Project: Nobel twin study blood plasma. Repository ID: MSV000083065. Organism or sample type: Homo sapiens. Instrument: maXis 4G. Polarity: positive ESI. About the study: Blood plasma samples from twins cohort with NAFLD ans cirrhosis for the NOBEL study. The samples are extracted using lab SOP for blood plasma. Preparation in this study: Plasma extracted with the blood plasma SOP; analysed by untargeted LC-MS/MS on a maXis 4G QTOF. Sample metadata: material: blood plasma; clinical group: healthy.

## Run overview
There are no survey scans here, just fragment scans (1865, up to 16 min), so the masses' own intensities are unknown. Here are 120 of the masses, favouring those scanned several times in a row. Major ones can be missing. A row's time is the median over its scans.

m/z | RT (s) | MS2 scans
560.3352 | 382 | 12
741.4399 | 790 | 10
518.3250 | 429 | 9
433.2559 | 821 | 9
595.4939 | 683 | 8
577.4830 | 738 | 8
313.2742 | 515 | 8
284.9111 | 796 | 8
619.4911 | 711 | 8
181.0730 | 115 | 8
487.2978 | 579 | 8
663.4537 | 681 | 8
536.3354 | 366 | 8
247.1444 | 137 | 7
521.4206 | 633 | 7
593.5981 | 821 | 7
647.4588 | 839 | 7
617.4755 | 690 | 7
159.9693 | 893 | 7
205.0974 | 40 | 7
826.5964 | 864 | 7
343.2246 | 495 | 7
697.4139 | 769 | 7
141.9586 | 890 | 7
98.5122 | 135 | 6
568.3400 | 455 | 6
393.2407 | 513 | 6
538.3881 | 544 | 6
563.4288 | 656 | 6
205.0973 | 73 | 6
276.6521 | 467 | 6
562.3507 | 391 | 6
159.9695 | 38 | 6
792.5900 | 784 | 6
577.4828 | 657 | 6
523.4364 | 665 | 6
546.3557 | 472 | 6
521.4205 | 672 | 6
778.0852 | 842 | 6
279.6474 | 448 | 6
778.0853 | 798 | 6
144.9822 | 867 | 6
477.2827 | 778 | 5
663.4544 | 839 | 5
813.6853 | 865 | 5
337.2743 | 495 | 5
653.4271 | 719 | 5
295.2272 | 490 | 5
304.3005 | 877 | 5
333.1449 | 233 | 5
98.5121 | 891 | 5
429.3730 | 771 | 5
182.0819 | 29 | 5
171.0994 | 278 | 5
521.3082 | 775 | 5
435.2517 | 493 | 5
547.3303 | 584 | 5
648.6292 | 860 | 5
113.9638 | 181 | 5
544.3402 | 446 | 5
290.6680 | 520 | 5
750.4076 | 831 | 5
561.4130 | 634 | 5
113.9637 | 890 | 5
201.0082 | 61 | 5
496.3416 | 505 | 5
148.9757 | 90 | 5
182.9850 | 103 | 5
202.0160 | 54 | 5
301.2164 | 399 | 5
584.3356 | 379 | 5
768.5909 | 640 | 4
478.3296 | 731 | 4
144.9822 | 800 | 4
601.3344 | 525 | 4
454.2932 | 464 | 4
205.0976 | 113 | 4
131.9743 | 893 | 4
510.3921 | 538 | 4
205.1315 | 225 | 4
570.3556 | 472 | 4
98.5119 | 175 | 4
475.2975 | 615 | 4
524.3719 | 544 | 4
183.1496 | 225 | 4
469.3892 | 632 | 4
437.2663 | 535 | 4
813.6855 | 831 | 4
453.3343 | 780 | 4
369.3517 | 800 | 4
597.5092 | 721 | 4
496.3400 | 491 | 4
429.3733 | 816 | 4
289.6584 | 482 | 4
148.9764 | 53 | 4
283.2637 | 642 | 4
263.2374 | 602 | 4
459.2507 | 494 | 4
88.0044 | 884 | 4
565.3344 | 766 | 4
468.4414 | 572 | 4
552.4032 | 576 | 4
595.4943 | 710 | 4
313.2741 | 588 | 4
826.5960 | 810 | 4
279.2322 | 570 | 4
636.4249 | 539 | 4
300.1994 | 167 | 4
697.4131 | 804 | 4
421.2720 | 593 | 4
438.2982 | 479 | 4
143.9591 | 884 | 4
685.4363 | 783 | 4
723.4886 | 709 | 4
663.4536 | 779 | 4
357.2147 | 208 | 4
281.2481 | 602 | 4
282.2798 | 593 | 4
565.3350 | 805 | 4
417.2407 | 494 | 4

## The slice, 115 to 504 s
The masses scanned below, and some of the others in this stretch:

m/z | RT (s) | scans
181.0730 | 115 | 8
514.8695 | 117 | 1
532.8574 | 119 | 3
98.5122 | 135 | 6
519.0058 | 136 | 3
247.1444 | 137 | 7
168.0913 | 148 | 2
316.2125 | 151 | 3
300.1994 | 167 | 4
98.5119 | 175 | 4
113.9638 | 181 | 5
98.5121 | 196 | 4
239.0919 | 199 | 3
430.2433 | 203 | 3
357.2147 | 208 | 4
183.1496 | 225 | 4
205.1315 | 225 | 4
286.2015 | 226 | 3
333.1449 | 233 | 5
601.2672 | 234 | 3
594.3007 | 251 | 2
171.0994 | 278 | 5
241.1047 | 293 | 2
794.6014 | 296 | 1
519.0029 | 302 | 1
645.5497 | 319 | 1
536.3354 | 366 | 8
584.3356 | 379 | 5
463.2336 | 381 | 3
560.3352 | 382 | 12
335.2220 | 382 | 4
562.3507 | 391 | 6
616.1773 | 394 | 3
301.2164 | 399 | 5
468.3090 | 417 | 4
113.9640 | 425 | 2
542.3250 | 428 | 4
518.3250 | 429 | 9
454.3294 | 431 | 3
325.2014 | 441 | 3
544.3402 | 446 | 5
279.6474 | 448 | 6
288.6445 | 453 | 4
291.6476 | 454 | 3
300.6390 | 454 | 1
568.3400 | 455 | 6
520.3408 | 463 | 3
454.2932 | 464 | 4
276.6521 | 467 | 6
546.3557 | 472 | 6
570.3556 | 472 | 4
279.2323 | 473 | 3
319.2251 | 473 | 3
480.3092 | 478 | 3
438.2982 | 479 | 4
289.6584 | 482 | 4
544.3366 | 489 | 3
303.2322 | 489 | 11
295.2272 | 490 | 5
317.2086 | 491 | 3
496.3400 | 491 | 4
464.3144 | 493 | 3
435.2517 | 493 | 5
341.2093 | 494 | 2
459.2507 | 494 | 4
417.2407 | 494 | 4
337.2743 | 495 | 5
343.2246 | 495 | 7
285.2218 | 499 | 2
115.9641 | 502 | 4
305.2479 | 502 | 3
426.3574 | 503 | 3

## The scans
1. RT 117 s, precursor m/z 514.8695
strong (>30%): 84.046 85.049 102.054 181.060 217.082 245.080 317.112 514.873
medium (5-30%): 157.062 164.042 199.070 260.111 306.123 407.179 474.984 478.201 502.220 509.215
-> No formula scored well. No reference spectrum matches.

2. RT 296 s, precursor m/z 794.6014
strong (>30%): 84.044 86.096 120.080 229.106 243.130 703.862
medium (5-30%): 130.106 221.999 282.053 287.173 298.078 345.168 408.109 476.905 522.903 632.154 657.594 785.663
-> Fragments with one fitting formula: 120.080 C8H10N+, 86.096 C5H12N+, 84.044 C4H6NO+. No formula scored well. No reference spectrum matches.

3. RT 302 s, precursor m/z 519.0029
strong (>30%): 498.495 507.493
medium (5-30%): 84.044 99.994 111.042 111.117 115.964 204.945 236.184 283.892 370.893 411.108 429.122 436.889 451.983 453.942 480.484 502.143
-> Fragments with one fitting formula: 111.117 C8H15+, 84.044 C4H6NO+. No formula scored well. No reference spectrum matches.

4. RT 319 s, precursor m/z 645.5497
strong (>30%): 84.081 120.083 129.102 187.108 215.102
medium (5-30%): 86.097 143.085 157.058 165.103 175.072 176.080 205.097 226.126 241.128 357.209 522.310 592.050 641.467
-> Fragments with one fitting formula: 165.103 C9H13N2O+, 129.102 C6H13N2O+, 86.097 C5H12N+, 84.081 C5H10N+. No formula scored well. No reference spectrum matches.

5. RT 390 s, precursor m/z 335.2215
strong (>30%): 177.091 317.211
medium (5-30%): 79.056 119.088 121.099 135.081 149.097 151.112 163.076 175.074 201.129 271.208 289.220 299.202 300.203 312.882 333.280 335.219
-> The ion is C20H31O4+.
Annotated peaks:
m/z 335.219 precursor
m/z 317.211 C20H29O3+ (H2O lost)
m/z 177.091 C11H13O2+
m/z 163.076 C10H11O2+
m/z 151.112 C10H15O+
m/z 149.097 C10H13O+
m/z 135.081 C9H11O+

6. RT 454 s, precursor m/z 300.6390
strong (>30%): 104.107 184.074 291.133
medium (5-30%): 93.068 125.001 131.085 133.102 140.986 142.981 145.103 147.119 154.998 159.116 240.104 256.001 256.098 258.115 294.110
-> No formula scored well. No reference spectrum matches.

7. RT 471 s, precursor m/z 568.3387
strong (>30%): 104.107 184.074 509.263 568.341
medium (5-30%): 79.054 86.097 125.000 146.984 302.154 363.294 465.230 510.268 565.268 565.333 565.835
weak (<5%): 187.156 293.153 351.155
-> The ion is C28H52NNaO7P+. Likely class: Glycerophospholipids.
Annotated peaks:
m/z 568.341 precursor
m/z 509.263 C25H43NaO7P+ (C3H9N lost)
m/z 351.155 C13H29NaO7P+
m/z 293.153 C20H21O2+
m/z 146.984 C4H4O4P+
m/z 104.107 C5H14NO+
m/z 86.097 C5H12N+
m/z 79.054 C6H7+

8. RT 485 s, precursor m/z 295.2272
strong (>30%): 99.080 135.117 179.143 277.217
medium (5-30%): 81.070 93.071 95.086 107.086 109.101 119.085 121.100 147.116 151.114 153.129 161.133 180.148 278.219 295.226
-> Lipid FA 18:3;O (C18H30O3, [M+H]+), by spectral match.
Annotated peaks:
m/z 295.226 precursor
m/z 277.217 C18H29O2+ (H2O lost)
m/z 179.143 C12H19O+
m/z 161.133 C12H17+
m/z 147.116 C11H15+
m/z 135.117 C10H15+
m/z 119.085 C9H11+
m/z 109.101 C8H13+
m/z 107.086 C8H11+
m/z 99.080 C6H11O+
m/z 95.086 C7H11+
m/z 93.071 C7H9+
m/z 81.070 C6H9+

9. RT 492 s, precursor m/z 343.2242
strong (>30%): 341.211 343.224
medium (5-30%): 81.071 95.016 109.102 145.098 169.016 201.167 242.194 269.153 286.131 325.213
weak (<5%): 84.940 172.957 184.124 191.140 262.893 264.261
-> Tentative composition C20H32NaO3+.

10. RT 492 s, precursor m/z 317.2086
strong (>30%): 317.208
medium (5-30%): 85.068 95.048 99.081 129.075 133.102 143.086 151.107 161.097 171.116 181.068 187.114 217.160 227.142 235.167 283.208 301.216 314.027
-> Appears at about the same time as scan 8, and together they fit one molecule, C18H30O3, as [M+H]+ there and [M+Na]+ here. The ion is then C18H30NaO3+.

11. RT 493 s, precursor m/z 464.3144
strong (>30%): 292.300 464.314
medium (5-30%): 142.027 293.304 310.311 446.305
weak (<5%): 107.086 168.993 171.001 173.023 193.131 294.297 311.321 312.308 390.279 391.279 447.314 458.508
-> Probably LPE O-18:2, C23H46NO6P, as [M+H]+.
Annotated peaks:
m/z 464.314 precursor
m/z 310.311 C20H40NO+
m/z 292.300 C20H38N+
m/z 107.086 C8H11+

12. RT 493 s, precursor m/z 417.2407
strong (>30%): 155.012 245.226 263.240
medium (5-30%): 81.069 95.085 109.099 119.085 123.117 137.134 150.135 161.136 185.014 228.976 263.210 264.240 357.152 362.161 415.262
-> Tentative composition C21H38O6P+.

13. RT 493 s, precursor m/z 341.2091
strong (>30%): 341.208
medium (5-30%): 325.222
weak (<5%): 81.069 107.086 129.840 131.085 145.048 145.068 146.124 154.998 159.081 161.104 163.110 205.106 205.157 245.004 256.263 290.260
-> Tentative composition C20H30NaO3+.

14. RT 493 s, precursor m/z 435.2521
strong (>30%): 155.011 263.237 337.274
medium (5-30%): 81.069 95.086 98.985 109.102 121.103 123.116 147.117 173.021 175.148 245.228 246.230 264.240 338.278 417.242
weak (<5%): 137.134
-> A weak lead: LPA 18:2, C21H39O7P, [M+H]+.
Annotated peaks:
m/z 337.274 C21H37O3+ (H3PO4 lost)
m/z 263.237 C18H31O+
m/z 175.148 C13H19+
m/z 173.021 C3H10O6P+
m/z 155.011 C3H8O5P+
m/z 147.117 C11H15+
m/z 123.116 C9H15+
m/z 109.102 C8H13+
m/z 98.985 H4O4P+
m/z 95.086 C7H11+
m/z 81.069 C6H9+

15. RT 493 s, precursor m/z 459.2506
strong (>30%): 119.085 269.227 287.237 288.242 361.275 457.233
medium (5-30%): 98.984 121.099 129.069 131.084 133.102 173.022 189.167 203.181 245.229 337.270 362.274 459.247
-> Tentative composition C23H40O7P+. This scan alone may not settle the call.

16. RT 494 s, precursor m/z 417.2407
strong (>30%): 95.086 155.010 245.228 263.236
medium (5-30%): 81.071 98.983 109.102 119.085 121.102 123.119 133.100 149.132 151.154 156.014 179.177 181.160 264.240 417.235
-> Appears at about the same time as scan 14, and together they fit one molecule, C21H39O7P, as [M+H]+ there and [M+H-H2O]+ here. So this ion is probably C21H38O6P+.
Annotated peaks:
m/z 155.010 C3H8O5P+
m/z 149.132 C11H17+
m/z 121.102 C9H13+
m/z 119.085 C9H11+
m/z 109.102 C8H13+
m/z 98.983 H4O4P+
m/z 95.086 C7H11+

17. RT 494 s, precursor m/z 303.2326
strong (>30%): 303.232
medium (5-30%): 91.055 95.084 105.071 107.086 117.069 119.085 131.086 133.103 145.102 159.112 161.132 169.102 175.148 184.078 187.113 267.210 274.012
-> The ion is C20H31O2+.

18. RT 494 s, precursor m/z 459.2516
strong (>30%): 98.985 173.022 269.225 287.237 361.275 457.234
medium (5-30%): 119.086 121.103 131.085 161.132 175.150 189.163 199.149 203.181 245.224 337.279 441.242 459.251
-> A weak lead: LPA 20:4, C23H39O7P, [M+H]+.

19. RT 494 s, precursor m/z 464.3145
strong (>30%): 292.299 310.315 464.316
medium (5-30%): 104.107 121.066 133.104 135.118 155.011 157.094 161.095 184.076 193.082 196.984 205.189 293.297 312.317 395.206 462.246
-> The ion is C23H47NO6P+. This scan alone may not settle the call.

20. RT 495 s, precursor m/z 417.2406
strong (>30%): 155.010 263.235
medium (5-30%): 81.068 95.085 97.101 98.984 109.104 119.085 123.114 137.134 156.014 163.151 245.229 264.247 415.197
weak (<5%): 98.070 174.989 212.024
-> Comes out with scan 14, and together they fit one molecule, C21H39O7P, as [M+H]+ there and [M+H-H2O]+ here. That would make the ion C21H38O6P+.
Annotated peaks:
m/z 155.010 C3H8O5P+
m/z 119.085 C9H11+
m/z 98.984 H4O4P+
m/z 97.101 C7H13+
m/z 95.085 C7H11+
Candidates for C21H37O6P [M+H]+, with the chance of each:
CPA(18:2(9Z,12Z)/0:0), CCCCCC=CCC=CCCCCCCCC(=O)OCC1COP(=O)(O)O1 (0.25)
other (0.75)

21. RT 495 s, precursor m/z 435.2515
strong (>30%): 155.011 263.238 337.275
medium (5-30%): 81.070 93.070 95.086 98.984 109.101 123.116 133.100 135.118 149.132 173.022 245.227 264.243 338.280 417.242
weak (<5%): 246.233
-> A weak lead: LPA 18:2, C21H39O7P, [M+H]+.
Annotated peaks:
m/z 337.275 C21H37O3+ (H3PO4 lost)
m/z 263.238 C18H31O+
m/z 245.227 C18H29+
m/z 173.022 C3H10O6P+
m/z 155.011 C3H8O5P+
m/z 149.132 C11H17+
m/z 135.118 C10H15+
m/z 123.116 C9H15+
m/z 109.101 C8H13+
m/z 98.984 H4O4P+
m/z 95.086 C7H11+
m/z 93.070 C7H9+
m/z 81.070 C6H9+

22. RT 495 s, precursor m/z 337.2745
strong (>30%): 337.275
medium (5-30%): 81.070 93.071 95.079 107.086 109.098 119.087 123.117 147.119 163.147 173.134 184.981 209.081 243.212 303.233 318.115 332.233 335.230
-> Fragments with one fitting formula: 123.117 C9H15+, 107.086 C8H11+, 81.070 C6H9+. No formula scored well. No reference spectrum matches.

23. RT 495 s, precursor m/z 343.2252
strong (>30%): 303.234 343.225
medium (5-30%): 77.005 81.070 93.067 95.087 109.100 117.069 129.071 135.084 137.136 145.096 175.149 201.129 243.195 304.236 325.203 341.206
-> The ion is C20H32NaO3+. This scan alone may not settle the call.

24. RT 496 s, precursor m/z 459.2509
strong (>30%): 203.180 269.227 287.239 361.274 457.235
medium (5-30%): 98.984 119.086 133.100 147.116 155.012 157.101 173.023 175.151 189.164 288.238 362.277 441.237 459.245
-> The ion is C23H40O7P+.
Annotated peaks:
m/z 459.245 precursor
m/z 361.274 C23H37O3+ (H3PO4 lost)
m/z 269.227 C20H29+
m/z 203.180 C15H23+
m/z 189.164 C14H21+
m/z 157.101 C12H13+
m/z 147.116 C11H15+
m/z 119.086 C9H11+
m/z 98.984 H4O4P+

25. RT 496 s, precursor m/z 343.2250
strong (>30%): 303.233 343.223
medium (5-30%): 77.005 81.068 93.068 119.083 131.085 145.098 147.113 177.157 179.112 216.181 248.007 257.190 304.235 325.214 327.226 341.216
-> Tentative composition C20H32NaO3+.

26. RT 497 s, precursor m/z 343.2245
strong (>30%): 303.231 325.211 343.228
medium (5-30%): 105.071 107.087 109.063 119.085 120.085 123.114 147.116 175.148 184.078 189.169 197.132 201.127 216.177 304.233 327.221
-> Fragments with one fitting formula: 119.085 C9H11+. No formula scored well. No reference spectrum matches.

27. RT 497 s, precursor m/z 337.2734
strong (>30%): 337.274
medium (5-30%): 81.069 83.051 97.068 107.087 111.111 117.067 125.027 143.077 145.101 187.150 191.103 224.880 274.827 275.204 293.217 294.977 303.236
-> Tentative composition C21H37O3+. This scan alone may not settle the call.

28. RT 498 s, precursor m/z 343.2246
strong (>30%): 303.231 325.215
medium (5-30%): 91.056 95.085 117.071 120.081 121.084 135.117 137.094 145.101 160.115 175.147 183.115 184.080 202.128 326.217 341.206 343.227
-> Likely formula C20H32O3 ([M+Na]+, ion C20H32NaO3+).

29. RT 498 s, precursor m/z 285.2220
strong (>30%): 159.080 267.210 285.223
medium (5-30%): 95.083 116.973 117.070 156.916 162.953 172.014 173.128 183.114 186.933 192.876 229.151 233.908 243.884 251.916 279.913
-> Losses from the precursor: H2O to 267.210. Fragments with one fitting formula: 117.070 C9H9+. No formula scored well. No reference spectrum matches.

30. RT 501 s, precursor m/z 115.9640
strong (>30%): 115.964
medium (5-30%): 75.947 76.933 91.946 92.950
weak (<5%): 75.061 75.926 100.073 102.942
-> Likely inorganic or metal-containing ion.

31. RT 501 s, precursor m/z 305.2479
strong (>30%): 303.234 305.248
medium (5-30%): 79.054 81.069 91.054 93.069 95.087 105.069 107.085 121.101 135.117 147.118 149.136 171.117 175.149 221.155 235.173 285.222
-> The ion is C20H33O2+.

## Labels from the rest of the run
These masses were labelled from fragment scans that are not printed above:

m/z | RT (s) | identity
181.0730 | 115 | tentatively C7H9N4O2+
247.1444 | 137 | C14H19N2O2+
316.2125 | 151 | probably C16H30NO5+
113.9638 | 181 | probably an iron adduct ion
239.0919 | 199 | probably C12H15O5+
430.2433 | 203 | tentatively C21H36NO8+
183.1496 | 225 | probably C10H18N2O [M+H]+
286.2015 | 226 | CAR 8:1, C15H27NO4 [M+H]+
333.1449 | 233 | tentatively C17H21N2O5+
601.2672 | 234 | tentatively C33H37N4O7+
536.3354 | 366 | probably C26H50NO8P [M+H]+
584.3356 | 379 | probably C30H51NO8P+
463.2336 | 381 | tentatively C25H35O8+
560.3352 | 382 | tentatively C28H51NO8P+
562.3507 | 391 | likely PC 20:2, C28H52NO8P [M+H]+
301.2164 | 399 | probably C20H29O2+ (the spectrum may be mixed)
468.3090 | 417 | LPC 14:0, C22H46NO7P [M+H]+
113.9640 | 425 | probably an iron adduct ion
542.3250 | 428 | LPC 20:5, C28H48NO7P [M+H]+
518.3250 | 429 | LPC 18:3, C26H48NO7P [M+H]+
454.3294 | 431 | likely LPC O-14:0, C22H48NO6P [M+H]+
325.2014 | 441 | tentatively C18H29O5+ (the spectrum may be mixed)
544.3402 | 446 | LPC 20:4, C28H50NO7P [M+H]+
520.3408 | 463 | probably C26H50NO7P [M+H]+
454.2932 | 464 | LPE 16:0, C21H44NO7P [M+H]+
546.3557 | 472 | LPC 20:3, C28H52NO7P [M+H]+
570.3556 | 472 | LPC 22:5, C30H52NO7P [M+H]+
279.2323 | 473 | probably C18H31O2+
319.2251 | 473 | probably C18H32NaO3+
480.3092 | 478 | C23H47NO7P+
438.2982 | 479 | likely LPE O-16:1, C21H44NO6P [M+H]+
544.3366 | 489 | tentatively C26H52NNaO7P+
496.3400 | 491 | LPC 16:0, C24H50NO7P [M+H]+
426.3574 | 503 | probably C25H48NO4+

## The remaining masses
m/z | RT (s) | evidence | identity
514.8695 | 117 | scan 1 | unknown
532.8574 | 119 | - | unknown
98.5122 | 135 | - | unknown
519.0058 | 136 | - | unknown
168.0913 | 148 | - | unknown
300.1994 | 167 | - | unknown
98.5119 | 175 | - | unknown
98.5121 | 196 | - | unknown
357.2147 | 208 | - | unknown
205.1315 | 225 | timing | probably [M+Na]+ of the molecule that gives 183.1496 (C10H18N2O)
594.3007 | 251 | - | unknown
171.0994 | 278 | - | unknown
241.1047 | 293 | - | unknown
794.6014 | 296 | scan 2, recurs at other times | unknown (perhaps background, or a peak's tail)
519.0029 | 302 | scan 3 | unknown
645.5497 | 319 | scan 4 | unknown
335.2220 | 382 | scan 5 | C20H31O4+
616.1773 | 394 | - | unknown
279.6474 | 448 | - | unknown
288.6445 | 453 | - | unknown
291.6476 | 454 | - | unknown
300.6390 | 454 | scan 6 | unknown
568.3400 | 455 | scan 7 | C28H52NNaO7P+
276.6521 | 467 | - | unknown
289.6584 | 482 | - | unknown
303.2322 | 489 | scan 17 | probably C20H31O2+
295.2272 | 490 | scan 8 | putatively FA 18:3;O, C18H30O3 [M+H]+
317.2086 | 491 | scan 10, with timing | probably [M+Na]+ of the molecule that gives 295.2272 (putatively FA 18:3;O)
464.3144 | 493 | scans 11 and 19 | likely LPE O-18:2, C23H46NO6P [M+H]+
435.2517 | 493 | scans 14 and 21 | tentatively LPA 18:2, C21H39O7P [M+H]+
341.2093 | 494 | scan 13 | tentatively C20H30NaO3+
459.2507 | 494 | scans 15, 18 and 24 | tentatively LPA 20:4, C23H39O7P [M+H]+
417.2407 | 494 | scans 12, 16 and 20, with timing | probably [M+H-H2O]+ of the molecule that gives 435.2517 (tentatively LPA 18:2)
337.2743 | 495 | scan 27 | tentatively C21H37O3+
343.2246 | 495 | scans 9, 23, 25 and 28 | probably C20H32O3 [M+Na]+
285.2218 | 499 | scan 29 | unknown
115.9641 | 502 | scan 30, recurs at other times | probably an inorganic or metal-containing ion (perhaps background, or a peak's tail)
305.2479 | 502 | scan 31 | probably C20H33O2+

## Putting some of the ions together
- At 225 s, 2 masses probably come from one molecule, C10H18N2O: 183.1496 [M+H]+ and 205.1315 [M+Na]+.
- At 490 s, 2 masses probably come from one molecule, putatively FA 18:3;O (C18H30O3): 295.2272 [M+H]+ and 317.2086 [M+Na]+.
- At 493 s, 2 masses probably come from one molecule, tentatively LPA 18:2 (C21H39O7P): 435.2517 [M+H]+ and 417.2407 [M+H-H2O]+.